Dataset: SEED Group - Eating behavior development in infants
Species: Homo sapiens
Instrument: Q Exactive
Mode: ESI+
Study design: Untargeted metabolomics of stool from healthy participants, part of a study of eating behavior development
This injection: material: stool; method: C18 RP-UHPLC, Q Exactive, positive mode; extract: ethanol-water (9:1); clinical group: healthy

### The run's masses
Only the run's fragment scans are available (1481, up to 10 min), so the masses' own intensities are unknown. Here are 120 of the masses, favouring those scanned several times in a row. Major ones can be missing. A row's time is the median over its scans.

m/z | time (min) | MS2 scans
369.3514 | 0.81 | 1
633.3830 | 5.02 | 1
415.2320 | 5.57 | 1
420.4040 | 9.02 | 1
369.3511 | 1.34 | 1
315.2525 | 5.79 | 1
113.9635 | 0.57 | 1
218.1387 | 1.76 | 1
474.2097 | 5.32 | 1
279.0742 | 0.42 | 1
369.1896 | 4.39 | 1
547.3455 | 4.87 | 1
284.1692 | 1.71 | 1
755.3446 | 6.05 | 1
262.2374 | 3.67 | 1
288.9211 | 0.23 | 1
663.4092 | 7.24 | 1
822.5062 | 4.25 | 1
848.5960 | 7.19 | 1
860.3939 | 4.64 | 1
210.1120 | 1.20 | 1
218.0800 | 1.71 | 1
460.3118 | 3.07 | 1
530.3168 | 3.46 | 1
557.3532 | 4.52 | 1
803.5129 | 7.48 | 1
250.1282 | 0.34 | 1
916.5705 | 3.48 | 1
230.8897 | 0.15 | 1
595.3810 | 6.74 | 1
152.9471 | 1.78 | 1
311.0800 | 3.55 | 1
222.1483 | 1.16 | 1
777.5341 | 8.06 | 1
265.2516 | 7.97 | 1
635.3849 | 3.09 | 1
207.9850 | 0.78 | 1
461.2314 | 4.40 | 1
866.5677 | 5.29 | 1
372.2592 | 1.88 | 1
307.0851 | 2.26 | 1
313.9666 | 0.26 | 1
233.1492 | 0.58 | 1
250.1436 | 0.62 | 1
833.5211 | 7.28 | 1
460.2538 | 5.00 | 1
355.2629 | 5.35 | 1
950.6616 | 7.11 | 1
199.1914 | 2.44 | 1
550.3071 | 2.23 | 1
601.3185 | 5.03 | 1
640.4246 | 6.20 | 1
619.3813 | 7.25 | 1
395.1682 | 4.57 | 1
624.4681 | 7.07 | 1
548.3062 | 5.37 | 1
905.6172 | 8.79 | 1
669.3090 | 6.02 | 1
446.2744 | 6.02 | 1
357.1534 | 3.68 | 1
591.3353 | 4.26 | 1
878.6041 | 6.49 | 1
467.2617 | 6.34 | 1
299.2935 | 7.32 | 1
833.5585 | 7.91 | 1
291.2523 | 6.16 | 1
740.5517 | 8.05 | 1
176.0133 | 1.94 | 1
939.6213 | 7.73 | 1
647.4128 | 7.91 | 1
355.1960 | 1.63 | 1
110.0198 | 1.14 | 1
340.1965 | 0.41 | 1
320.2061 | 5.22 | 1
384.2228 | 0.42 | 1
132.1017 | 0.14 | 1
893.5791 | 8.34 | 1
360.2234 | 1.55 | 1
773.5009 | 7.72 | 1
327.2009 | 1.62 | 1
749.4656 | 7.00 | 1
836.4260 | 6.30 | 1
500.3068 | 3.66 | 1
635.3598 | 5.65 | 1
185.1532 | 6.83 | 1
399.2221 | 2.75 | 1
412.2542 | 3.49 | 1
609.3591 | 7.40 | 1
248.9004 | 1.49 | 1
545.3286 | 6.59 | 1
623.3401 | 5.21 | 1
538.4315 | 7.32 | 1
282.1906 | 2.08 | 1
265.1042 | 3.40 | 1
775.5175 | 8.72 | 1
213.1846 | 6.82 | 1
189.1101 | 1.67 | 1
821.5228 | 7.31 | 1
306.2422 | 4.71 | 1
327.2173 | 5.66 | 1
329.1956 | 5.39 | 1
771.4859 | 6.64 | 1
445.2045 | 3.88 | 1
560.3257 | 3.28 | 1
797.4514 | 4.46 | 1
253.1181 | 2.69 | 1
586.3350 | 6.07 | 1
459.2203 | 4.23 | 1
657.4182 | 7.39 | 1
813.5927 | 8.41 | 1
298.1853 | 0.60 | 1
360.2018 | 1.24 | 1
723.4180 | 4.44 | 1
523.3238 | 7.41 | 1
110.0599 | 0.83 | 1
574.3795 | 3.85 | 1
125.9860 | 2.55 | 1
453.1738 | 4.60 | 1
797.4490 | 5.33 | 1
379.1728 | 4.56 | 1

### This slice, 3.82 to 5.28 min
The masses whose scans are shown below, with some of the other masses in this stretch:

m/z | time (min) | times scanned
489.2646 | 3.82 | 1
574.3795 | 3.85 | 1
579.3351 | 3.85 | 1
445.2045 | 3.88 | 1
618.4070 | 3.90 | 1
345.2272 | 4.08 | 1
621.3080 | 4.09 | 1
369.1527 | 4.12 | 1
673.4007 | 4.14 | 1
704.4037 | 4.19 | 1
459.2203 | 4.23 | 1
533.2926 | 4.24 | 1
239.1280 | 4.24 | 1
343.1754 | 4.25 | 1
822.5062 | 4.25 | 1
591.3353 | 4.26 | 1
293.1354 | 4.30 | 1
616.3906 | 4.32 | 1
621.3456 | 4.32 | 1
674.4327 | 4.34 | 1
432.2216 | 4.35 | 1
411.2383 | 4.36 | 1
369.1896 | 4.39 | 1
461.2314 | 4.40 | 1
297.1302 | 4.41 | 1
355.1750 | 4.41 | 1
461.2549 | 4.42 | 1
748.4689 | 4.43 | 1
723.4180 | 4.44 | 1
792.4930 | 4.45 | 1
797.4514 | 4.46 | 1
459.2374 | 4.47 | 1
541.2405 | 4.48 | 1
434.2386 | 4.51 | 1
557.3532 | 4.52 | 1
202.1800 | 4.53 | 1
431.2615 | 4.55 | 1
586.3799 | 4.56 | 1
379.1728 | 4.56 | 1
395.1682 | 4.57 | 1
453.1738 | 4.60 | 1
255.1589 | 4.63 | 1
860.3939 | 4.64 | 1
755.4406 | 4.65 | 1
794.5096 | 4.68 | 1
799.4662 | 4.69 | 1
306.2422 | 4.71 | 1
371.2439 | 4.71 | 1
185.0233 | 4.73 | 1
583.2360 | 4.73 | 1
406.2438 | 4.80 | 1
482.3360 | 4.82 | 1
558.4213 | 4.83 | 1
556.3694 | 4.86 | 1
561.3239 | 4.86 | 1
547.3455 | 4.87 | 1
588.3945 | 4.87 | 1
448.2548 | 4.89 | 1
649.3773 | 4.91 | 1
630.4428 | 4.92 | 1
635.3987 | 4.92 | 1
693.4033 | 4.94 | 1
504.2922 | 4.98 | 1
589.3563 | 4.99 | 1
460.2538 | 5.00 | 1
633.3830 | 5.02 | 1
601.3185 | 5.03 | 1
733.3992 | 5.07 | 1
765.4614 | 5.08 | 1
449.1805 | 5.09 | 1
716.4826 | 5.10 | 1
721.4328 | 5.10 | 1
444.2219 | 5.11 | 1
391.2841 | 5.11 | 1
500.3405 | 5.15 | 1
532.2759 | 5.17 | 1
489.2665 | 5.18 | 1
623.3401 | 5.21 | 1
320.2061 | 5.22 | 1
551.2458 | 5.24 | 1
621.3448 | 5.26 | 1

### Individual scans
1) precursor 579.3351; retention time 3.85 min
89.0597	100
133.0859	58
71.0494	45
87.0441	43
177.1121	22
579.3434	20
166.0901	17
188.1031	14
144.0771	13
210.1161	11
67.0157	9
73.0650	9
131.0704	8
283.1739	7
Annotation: Likely formula C26H52O12 ([M+Na]+, ion C26H52NaO12+). Class: Fatty Acyls. This ion alone may not settle the call.
Annotated peaks: 67.0157 C2H4NaO+ | 71.0494 C4H7O+ | 73.0650 C4H9O+ | 87.0441 C4H7O2+ | 89.0597 C4H9O2+ | 131.0704 C6H11O3+ | 177.1121 C8H17O4+ | 283.1739 C12H27O7+

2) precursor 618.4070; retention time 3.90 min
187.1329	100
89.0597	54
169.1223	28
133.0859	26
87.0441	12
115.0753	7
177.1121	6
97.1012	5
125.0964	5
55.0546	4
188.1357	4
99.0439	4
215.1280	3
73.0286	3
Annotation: Likely formula C28H56O13 ([M+NH4]+, ion C28H60NO13+).
Ranked candidates for C28H56O13 [M+NH4]+: O=C(CCCCCCCO)OCCOCCOCCOCCOCCOCCOCCOCCOCCOCCO (in silico): 0.16 | CCCCCC(O)CC(=O)OCCOCCOCCOCCOCCOCCOCCOCCOCCOCCO (in silico): 0.04 | other: 0.80
Annotated peaks: 55.0546 C4H7+ | 87.0441 C4H7O2+ | 89.0597 C4H9O2+ | 97.1012 C7H13+ | 115.0753 C6H11O2+ | 125.0964 C8H13O+ | 169.1223 C10H17O2+ | 177.1121 C8H17O4+ | 187.1329 C10H19O3+

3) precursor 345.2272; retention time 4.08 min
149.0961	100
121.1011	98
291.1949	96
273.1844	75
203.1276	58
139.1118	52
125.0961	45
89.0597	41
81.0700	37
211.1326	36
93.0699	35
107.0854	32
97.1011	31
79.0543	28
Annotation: Likely formula C18H32O6 ([M+H]+, ion C18H33O6+).
Ranked candidates for C18H32O6 [M+H]+: delta14-9-PhytoF, CCC(O)C=CC(O)C1CC(O)C(CCCCCCCC(=O)O)O1: 0.13 | FA 18:2+4O, CCC(O)C1CC(O)C(C=CC(O)CCCCCCCC(=O)O)O1: 0.08 | delta10-13-PhytoF, CCC1OC(C(O)C=CC(O)CCCCCCCC(=O)O)CC1O: 0.06 | delta14-10-PhytoF, CCC(O)C=CC1OC(C(O)CCCCCCCC(=O)O)CC1O: 0.04 | other: 0.69
Annotated peaks: 79.0543 C6H7+ | 81.0700 C6H9+ | 89.0597 C4H9O2+ | 93.0699 C7H9+ | 97.1011 C7H13+ | 107.0854 C8H11+ | 121.1011 C9H13+ | 125.0961 C8H13O+ | 139.1118 C9H15O+ | 149.0961 C10H13O+ | 203.1276 C10H19O4+ | 211.1326 C12H19O3+ | 273.1844 C18H25O2+ | 291.1949 C18H27O3+ (loss of 3 H2O)

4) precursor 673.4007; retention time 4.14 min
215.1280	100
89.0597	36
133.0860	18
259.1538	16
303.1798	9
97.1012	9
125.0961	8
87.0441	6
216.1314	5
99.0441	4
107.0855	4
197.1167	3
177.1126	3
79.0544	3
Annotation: Ion formula C31H61O15+; adduct and structure open.
Annotated peaks: 87.0441 C4H7O2+ | 89.0597 C4H9O2+ | 97.1012 C7H13+ | 99.0441 C5H7O2+ | 125.0961 C8H13O+ | 215.1280 C11H19O4+ | 259.1538 C13H23O5+ | 303.1798 C15H27O6+

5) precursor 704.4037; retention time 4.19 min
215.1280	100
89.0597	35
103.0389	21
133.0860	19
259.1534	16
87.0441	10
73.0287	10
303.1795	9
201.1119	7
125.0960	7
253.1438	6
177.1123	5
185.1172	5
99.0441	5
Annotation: Likely formula C31H58O16 ([M+NH4]+, ion C31H62NO16+).
Ranked candidates for C31H58O16 [M+NH4]+: O=C(O)CCCCCCCC(=O)OCCOCCOCCOCCOCCOCCOCCOCCOCCOCCOCC(=O)O (in silico): 0.22 | other: 0.78
Annotated peaks: 73.0287 C3H5O2+ | 87.0441 C4H7O2+ | 89.0597 C4H9O2+ | 99.0441 C5H7O2+ | 103.0389 C4H7O3+ | 125.0960 C8H13O+ | 177.1123 C8H17O4+ | 185.1172 C10H17O3+ | 201.1119 C10H17O4+ | 215.1280 C11H19O4+ | 253.1438 C14H21O4+ | 259.1534 C13H23O5+ | 303.1795 C15H27O6+

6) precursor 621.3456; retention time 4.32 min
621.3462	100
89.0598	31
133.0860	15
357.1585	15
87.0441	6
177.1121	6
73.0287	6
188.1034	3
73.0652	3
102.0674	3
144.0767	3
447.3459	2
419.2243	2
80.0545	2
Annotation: Likely formula C28H54O13 ([M+Na]+, ion C28H54NaO13+). This ion alone may not settle the call.
Annotated peaks: 73.0287 C3H5O2+ | 73.0652 C4H9O+ | 87.0441 C4H7O2+ | 89.0598 C4H9O2+ | 177.1121 C8H17O4+ | 419.2243 C18H36NaO9+ | 447.3459 C26H48NaO4+ | 621.3462 C28H54NaO13+ (precursor)

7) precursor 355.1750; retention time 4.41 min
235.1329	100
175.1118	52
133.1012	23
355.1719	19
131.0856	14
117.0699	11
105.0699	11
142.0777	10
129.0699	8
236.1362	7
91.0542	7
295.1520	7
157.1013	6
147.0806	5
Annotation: Likely formula C18H26O7 ([M+H]+, ion C18H27O7+).
Annotated peaks: 91.0542 C7H7+ | 105.0699 C8H9+ | 117.0699 C9H9+ | 129.0699 C10H9+ | 131.0856 C10H11+ | 142.0777 C11H10+• | 147.0806 C10H11O+ | 157.1013 C12H13+ | 175.1118 C12H15O+ | 235.1329 C14H19O3+ | 355.1719 C18H27O7+ (precursor)

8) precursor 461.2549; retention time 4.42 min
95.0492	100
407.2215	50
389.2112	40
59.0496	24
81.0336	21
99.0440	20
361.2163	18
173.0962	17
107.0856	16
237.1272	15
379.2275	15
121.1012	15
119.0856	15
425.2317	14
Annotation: Likely formula C26H36O7 ([M+H]+, ion C26H37O7+).
Annotated peaks: 59.0496 C3H7O+ | 81.0336 C5H5O+ | 95.0492 C6H7O+ | 99.0440 C5H7O2+ | 107.0856 C8H11+ | 119.0856 C9H11+ | 121.1012 C9H13+ | 173.0962 C12H13O+ | 237.1272 C17H17O+ | 361.2163 C25H29O2+ | 379.2275 C25H31O3+ | 389.2112 C26H29O3+ | 407.2215 C26H31O4+ (loss of 3 H2O) | 425.2317 C26H33O5+ (loss of 2 H2O)

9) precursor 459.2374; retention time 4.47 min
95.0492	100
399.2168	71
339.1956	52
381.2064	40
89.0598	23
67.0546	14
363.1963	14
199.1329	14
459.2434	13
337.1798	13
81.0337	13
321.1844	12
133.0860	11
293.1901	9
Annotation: Ion formula C26H35O7+; adduct and structure open.
Annotated peaks: 67.0546 C5H7+ | 81.0337 C5H5O+ | 95.0492 C6H7O+ | 199.1329 C11H19O3+ | 293.1901 C21H25O+ | 321.1844 C22H25O2+ | 337.1798 C22H25O3+ | 339.1956 C22H27O3+ | 363.1963 C24H27O3+ | 381.2064 C24H29O4+ (loss of C2H6O3) | 399.2168 C24H31O5+ (loss of C2H4O2)

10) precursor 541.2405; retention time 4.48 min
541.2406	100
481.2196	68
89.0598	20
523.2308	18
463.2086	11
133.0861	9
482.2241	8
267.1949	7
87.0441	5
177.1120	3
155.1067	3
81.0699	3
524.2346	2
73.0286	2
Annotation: Likely formula C28H38O9 ([M+Na]+, ion C28H38NaO9+).
Annotated peaks: 87.0441 C4H7O2+ | 89.0598 C4H9O2+ | 155.1067 C9H15O2+ | 177.1120 C8H17O4+ | 267.1949 C16H27O3+ | 463.2086 C26H32NaO6+ (loss of C2H6O3) | 481.2196 C26H34NaO7+ (loss of C2H4O2) | 523.2308 C28H36NaO8+ (loss of H2O) | 541.2406 C28H38NaO9+ (precursor)

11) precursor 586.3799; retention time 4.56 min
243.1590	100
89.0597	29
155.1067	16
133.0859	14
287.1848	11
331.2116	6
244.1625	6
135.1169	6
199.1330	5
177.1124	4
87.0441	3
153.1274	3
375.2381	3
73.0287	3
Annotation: Likely formula C27H52O12 ([M+NH4]+, ion C27H56NO12+).
Ranked candidates for C27H52O12 [M+NH4]+: O=C(CCCCCCCCCC(=O)OCCOCCOCCOCCO)OCCOCCOCCOCCO (in silico): 0.15 | other: 0.85
Annotated peaks: 89.0597 C4H9O2+ | 135.1169 C10H15+ | 155.1067 C9H15O2+ | 199.1330 C11H19O3+ | 243.1590 C13H23O4+ | 287.1848 C15H27O5+

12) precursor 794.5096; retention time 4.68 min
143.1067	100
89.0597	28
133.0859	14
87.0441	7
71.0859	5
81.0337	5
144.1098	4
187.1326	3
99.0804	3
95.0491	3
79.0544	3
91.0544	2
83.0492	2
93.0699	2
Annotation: Likely formula C36H72O17 ([M+NH4]+, ion C36H76NO17+).
Ranked candidates for C36H72O17 [M+NH4]+: CCCCCC(=O)OCCOCCOCCOCCOCCOCCOCCOCCOCCOCCOCCOCCOCCOCCOCCO (in silico): 0.15 | CCC(C)(C)C(=O)OCCOCCOCCOCCOCCOCCOCCOCCOCCOCCOCCOCCOCCOCCOCCO: 0.07 | other: 0.78
Annotated peaks: 71.0859 C5H11+ | 81.0337 C5H5O+ | 87.0441 C4H7O2+ | 89.0597 C4H9O2+ | 143.1067 C8H15O2+

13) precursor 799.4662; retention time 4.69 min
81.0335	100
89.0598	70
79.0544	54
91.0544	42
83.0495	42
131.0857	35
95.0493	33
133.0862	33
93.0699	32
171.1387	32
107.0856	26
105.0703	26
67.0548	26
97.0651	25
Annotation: Elutes with scan 12, and the two masses fit one molecule, C36H72O17, as [M+NH4]+ there and [M+Na]+ here. The ion is then C36H72NaO17+.
Annotated peaks: 67.0548 C5H7+ | 79.0544 C6H7+ | 81.0335 C5H5O+ | 83.0495 C5H7O+ | 89.0598 C4H9O2+ | 91.0544 C7H7+ | 93.0699 C7H9+ | 95.0493 C6H7O+ | 97.0651 C6H9O+ | 105.0703 C8H9+ | 107.0856 C8H11+ | 131.0857 C10H11+ | 171.1387 C10H19O2+

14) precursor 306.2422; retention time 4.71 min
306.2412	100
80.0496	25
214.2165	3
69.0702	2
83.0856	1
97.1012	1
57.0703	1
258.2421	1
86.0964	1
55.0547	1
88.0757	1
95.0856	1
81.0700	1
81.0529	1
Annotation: Ion formula C19H32NO2+; adduct and structure open.
Annotated peaks: 57.0703 C4H9+ | 69.0702 C5H9+ | 80.0496 C5H6N+ | 83.0856 C6H11+ | 97.1012 C7H13+ | 214.2165 C13H28NO+ (loss of C6H4O) | 306.2412 C19H32NO2+ (precursor)

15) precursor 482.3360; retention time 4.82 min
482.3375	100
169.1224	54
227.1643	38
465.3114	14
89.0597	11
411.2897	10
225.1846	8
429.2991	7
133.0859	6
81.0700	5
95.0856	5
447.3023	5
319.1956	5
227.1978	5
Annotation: Neutral losses: NH3 to 465.3114. Low-mass fragments fit 95.0856 C7H11+, 89.0597 C4H9O2+, 81.0700 C6H9+. Commonly read as 89.0597 (polyethylene glycol unit), though other structures fit. No formula scored well. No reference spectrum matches.

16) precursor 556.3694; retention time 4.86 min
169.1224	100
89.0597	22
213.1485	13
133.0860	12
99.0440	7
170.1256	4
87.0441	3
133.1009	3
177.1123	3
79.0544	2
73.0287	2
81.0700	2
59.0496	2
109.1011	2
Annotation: Likely formula C26H50O11 ([M+NH4]+, ion C26H54NO11+).
Ranked candidates for C26H50O11 [M+NH4]+: C=CCCCCCC(=O)OCCOCCOCCOCCOCCOCCOCCOCCOCCO (in silico): 0.10 | other: 0.90
Annotated peaks: 89.0597 C4H9O2+ | 99.0440 C5H7O2+ | 169.1224 C10H17O2+ | 213.1485 C12H21O3+

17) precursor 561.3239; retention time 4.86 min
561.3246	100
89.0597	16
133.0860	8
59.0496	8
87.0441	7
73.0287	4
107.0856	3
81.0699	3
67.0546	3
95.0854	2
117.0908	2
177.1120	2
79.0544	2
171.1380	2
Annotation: Appears at about the same time as scan 16, and the two masses fit one molecule, C26H50O11, as [M+NH4]+ there and [M+Na]+ here. That would make the ion C26H50NaO11+.
Annotated peaks: 59.0496 C3H7O+ | 67.0546 C5H7+ | 73.0287 C3H5O2+ | 79.0544 C6H7+ | 81.0699 C6H9+ | 87.0441 C4H7O2+ | 89.0597 C4H9O2+ | 95.0854 C7H11+ | 107.0856 C8H11+ | 117.0908 C6H13O2+ | 171.1380 C10H19O2+ | 177.1120 C8H17O4+ | 561.3246 C26H50NaO11+ (precursor)

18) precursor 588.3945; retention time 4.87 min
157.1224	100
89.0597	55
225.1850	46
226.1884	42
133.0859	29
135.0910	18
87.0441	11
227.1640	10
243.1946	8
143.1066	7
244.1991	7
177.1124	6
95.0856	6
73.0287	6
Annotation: Likely formula C27H54O12 ([M+NH4]+, ion C27H58NO12+).
Ranked candidates for C27H54O12 [M+NH4]+: CCCCCCC(=O)OCCOCCOCCOCCOCCOCCOCCOCCOCCOCCO: 0.43 | other: 0.57
Annotated peaks: 73.0287 C3H5O2+ | 87.0441 C4H7O2+ | 89.0597 C4H9O2+ | 95.0856 C7H11+ | 143.1066 C8H15O2+ | 157.1224 C9H17O2+ | 177.1124 C8H17O4+ | 225.1850 C14H25O2+ | 227.1640 C13H23O3+ | 243.1946 C14H27O3+

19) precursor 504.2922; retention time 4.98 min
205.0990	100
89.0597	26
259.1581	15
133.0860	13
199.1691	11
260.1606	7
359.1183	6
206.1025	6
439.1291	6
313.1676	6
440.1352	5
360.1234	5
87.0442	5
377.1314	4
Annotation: Low-mass fragments fit 89.0597 C4H9O2+. Commonly read as 89.0597 (polyethylene glycol unit), though other structures fit. Candidate ion formulas, none certain: C26H43NNaO7+ 0.15. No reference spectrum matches.

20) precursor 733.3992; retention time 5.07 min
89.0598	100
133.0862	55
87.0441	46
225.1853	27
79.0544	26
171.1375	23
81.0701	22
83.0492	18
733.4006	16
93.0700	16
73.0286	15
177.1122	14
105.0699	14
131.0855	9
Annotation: Tentative composition C34H62NaO15+. This ion alone may not settle the call.
Annotated peaks: 73.0286 C3H5O2+ | 79.0544 C6H7+ | 81.0701 C6H9+ | 83.0492 C5H7O+ | 87.0441 C4H7O2+ | 89.0598 C4H9O2+ | 93.0700 C7H9+ | 105.0699 C8H9+ | 131.0855 C10H11+ | 171.1375 C10H19O2+ | 177.1122 C8H17O4+ | 225.1853 C14H25O2+ | 733.4006 C34H62NaO15+ (precursor)

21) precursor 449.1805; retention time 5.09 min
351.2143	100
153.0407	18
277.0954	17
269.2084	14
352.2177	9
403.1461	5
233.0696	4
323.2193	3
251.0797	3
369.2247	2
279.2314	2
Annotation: Likely formula C18H34O9S ([M+Na]+, ion C18H34NaO9S+). This ion alone may not settle the call.
Annotated peaks: 269.2084 C14H30NaO3+ | 351.2143 C18H32NaO5+ (loss of H2O4S)

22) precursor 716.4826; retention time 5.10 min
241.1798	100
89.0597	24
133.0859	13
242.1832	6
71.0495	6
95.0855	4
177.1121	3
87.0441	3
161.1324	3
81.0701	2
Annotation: Likely formula C34H66O14 ([M+NH4]+, ion C34H70NO14+).
Annotated peaks: 71.0495 C4H7O+ | 89.0597 C4H9O2+ | 95.0855 C7H11+ | 241.1798 C14H25O3+

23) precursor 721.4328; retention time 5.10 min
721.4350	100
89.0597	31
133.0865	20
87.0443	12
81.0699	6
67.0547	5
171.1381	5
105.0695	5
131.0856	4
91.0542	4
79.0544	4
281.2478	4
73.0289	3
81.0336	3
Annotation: Likely formula C34H66O14 ([M+Na]+, ion C34H66NaO14+). This ion alone may not settle the call.
Annotated peaks: 67.0547 C5H7+ | 73.0289 C3H5O2+ | 79.0544 C6H7+ | 81.0336 C5H5O+ | 81.0699 C6H9+ | 87.0443 C4H7O2+ | 89.0597 C4H9O2+ | 91.0542 C7H7+ | 105.0695 C8H9+ | 131.0856 C10H11+ | 171.1381 C10H19O2+ | 281.2478 C18H33O2+ | 721.4350 C34H66NaO14+ (precursor)

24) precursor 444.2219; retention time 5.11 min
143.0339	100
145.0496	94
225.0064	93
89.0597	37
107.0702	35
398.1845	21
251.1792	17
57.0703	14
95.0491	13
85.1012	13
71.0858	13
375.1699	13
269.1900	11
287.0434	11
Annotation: Ion formula C18H38NO9S+; adduct and structure open. Class: Fatty Acyls.
Annotated peaks: 57.0703 C4H9+ | 71.0858 C5H11+ | 85.1012 C6H13+ | 89.0597 C4H9O2+ | 95.0491 C6H7O+ | 107.0702 C4H11O3+ | 143.0339 C6H7O4+ | 145.0496 C6H9O4+ | 225.0064 C6H9O7S+ | 287.0434 C8H15O9S+ | 375.1699 C14H31O9S+ (loss of C4H7N) | 398.1845 C16H32NO8S+ (loss of C2H6O)

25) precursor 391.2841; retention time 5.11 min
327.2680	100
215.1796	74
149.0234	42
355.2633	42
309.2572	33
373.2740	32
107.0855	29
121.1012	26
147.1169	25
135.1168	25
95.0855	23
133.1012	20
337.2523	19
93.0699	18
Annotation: Tentative: 12-Ketolithocholic acid (C24H38O4, [M+H]+), C(C)(CCC(=O)O)C1CCC2C3CCC4CC(O)CCC4(C)C3CC(=O)C12C, or a close isomer.
Annotated peaks: 95.0855 C7H11+ | 107.0855 C8H11+ | 121.1012 C9H13+ | 135.1168 C10H15+ | 147.1169 C11H15+ | 215.1796 C16H23+ | 309.2572 C23H33+ | 327.2680 C23H35O+ (loss of CH2O2 + H2O) | 337.2523 C24H33O+ (loss of 3 H2O) | 355.2633 C24H35O2+ (loss of 2 H2O) | 373.2740 C24H37O3+ (loss of H2O)

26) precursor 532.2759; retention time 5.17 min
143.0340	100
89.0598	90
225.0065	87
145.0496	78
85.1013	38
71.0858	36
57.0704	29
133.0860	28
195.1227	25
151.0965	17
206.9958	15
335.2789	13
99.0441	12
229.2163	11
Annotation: Likely formula C22H42O11S ([M+NH4]+, ion C22H46NO11S+). Class: Fatty Acyls.
Annotated peaks: 57.0704 C4H9+ | 71.0858 C5H11+ | 85.1013 C6H13+ | 89.0598 C4H9O2+ | 99.0441 C5H7O2+ | 143.0340 C6H7O4+ | 145.0496 C6H9O4+ | 151.0965 C6H15O4+ | 195.1227 C8H19O5+ | 206.9958 C6H7O6S+ | 225.0065 C6H9O7S+ | 229.2163 C14H29O2+ | 335.2789 C18H39O5+

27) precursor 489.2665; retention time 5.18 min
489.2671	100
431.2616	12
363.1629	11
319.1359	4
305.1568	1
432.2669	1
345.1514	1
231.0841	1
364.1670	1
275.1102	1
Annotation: Likely formula C22H42O10 ([M+Na]+, ion C22H42NaO10+).
Ranked candidates for C22H42O10 [M+Na]+: CCCCCCCC(=O)OCCOCCOCCOCCOCCOCCOCC(=O)O: 0.43 | CCCCC(CC)C(=O)OCCOCCOCCOCCOCCOCCOCC(=O)O: 0.28 | other: 0.29
Annotated peaks: 231.0841 C8H16NaO6+ | 275.1102 C10H20NaO7+ | 305.1568 C12H26NaO7+ | 319.1359 C12H24NaO8+ | 345.1514 C14H26NaO8+ | 489.2671 C22H42NaO10+ (precursor)

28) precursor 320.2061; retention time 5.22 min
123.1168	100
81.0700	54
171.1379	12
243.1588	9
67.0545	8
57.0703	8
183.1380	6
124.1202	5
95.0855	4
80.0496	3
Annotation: Likely formula C15H26O6 ([M+NH4]+, ion C15H30NO6+).
Ranked candidates for C15H26O6 [M+NH4]+: 2,2-bis(acetyloxymethyl)heptyl acetate, CCCCCC(COC(C)=O)(COC(C)=O)COC(C)=O: 0.32 | (6,7-diacetyloxy-5-ethylheptyl) acetate, CCC(CCCCOC(C)=O)C(COC(C)=O)OC(C)=O: 0.04 | CCCCCCC(OC(C)=O)C(COC(C)=O)OC(C)=O (in silico): 0.04 | other: 0.60
Annotated peaks: 57.0703 C4H9+ | 67.0545 C5H7+ | 81.0700 C6H9+ | 123.1168 C9H15+ | 171.1379 C10H19O2+ | 183.1380 C11H19O2+ | 243.1588 C13H23O4+ (loss of C2H7NO2)

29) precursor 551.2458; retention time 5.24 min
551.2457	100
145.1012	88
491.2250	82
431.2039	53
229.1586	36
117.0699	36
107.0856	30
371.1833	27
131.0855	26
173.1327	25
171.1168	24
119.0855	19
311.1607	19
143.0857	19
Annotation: Likely formula C26H40O11 ([M+Na]+, ion C26H40NaO11+).
Annotated peaks: 107.0856 C8H11+ | 117.0699 C9H9+ | 119.0855 C9H11+ | 131.0855 C10H11+ | 143.0857 C11H11+ | 145.1012 C11H13+ | 171.1168 C13H15+ | 173.1327 C13H17+ | 229.1586 C16H21O+ | 311.1607 C18H24NaO3+ | 371.1833 C20H28NaO5+ | 491.2250 C24H36NaO9+ (loss of C2H4O2) | 551.2457 C26H40NaO11+ (precursor)

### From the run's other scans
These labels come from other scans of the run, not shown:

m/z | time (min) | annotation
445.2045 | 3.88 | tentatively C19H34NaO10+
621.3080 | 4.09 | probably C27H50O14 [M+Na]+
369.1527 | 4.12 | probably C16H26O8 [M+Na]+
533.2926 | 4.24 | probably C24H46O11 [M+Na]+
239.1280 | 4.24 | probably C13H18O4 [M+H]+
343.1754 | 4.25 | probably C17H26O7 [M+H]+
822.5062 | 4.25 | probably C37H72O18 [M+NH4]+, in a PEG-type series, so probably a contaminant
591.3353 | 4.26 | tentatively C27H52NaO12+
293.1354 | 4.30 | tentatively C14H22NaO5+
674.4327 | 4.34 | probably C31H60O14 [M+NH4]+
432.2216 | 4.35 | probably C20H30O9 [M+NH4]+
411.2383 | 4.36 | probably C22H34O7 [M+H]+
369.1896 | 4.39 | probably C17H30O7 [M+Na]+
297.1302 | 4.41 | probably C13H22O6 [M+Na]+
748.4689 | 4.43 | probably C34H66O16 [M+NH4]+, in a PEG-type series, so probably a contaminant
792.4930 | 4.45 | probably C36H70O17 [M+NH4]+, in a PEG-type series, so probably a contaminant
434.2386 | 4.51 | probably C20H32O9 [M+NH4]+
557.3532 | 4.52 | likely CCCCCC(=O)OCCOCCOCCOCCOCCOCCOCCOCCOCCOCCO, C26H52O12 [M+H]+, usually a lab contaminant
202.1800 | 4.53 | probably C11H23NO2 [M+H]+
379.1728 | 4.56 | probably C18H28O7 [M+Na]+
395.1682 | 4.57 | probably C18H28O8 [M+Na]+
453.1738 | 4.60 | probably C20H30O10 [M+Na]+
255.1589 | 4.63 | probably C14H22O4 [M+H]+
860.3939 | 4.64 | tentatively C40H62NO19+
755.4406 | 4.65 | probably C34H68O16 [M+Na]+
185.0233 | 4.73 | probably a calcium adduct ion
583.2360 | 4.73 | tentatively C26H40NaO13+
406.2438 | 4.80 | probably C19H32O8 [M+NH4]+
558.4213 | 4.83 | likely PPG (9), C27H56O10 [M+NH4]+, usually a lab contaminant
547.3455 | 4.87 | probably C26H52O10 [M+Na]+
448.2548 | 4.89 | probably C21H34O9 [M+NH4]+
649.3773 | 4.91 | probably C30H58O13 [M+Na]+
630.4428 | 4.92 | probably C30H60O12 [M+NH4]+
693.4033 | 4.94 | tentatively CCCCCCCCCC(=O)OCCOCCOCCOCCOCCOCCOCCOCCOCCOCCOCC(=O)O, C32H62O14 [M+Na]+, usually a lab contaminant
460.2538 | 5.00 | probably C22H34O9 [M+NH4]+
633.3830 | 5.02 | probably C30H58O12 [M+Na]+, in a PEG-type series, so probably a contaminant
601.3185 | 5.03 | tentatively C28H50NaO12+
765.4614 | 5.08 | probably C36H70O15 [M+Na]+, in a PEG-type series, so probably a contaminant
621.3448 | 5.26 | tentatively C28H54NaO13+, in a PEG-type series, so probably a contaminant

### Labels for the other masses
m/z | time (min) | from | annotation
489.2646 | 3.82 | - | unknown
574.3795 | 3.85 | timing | probably [M+NH4]+ of the molecule that gives 579.3351 (C26H52O12)
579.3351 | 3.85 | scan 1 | probably C26H52O12 [M+Na]+
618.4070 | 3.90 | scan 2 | probably C28H56O13 [M+NH4]+
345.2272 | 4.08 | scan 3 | probably C18H32O6 [M+H]+
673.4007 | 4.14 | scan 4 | C31H61O15+
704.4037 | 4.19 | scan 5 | probably C31H58O16 [M+NH4]+
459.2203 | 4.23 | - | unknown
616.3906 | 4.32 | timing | probably [M+NH4]+ of the molecule that gives 621.3456 (C28H54O13)
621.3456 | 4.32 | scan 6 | probably C28H54O13 [M+Na]+
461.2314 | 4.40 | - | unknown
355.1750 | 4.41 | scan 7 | probably C18H26O7 [M+H]+
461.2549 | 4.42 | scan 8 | probably C26H36O7 [M+H]+
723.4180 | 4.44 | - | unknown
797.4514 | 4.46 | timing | probably [M+Na]+ of the molecule that gives 792.4930 (C36H70O17), in a PEG-type series, so probably a contaminant
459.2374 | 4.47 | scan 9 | C26H35O7+
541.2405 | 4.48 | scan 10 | probably C28H38O9 [M+Na]+
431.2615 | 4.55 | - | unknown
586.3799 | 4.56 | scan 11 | probably C27H52O12 [M+NH4]+
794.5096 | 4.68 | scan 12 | probably C36H72O17 [M+NH4]+
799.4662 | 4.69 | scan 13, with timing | probably [M+Na]+ of the molecule that gives 794.5096 (C36H72O17)
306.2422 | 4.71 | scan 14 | C19H32NO2+
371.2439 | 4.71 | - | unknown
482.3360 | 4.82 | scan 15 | unknown
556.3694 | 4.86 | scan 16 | probably C26H50O11 [M+NH4]+, in a PEG-type series, so probably a contaminant
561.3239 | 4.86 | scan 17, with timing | probably [M+Na]+ of the molecule that gives 556.3694 (C26H50O11), in a PEG-type series, so probably a contaminant
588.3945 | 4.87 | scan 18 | probably C27H54O12 [M+NH4]+
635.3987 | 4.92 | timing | probably [M+H-2H2O]+ of the molecule that gives 693.4033 (C32H62O14), usually a lab contaminant
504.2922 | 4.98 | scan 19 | unknown
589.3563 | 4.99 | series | likely an ethoxylated polymer, one of a series with steps of C2H4O
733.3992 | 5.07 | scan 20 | tentatively C34H62NaO15+
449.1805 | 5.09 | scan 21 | probably C18H34O9S [M+Na]+
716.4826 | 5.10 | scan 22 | probably C34H66O14 [M+NH4]+
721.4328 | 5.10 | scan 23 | probably C34H66O14 [M+Na]+, in a PEG-type series, so probably a contaminant
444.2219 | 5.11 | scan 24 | C18H38NO9S+
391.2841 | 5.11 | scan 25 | tentatively 12-Ketolithocholic acid or an isomer, C24H38O4 [M+H]+
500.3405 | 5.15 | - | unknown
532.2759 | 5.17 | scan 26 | probably C22H42O11S [M+NH4]+
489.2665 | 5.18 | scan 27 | probably C22H42O10 [M+Na]+
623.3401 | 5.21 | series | likely an ethoxylated polymer, one of a series with steps of C2H4O
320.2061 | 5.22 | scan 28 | probably C15H26O6 [M+NH4]+
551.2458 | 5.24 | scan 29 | probably C26H40O11 [M+Na]+

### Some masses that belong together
- At 3.85 min, 2 masses probably come from one molecule, C26H52O12: 579.3351 [M+Na]+ and 574.3795 [M+NH4]+.
- At 4.32 min, 2 masses probably come from one molecule, C28H54O13: 621.3456 [M+Na]+ and 616.3906 [M+NH4]+.
- At 4.45 min, 2 masses probably come from one molecule, C36H70O17, in a PEG-type series, so probably a contaminant: 792.4930 [M+NH4]+ and 797.4514 [M+Na]+.
- At 4.68 min, 2 masses probably come from one molecule, C36H72O17: 794.5096 [M+NH4]+ and 799.4662 [M+Na]+.
- At 4.86 min, 2 masses probably come from one molecule, C26H50O11, in a PEG-type series, so probably a contaminant: 556.3694 [M+NH4]+ and 561.3239 [M+Na]+.
- At 4.94 min, 2 masses probably come from one molecule, tentatively CCCCCCCCCC(=O)OCCOCCOCCOCCOCCOCCOCCOCCOCCOCCOCC(=O)O (C32H62O14), usually a lab contaminant: 693.4033 [M+Na]+ and 635.3987 [M+H-2H2O]+.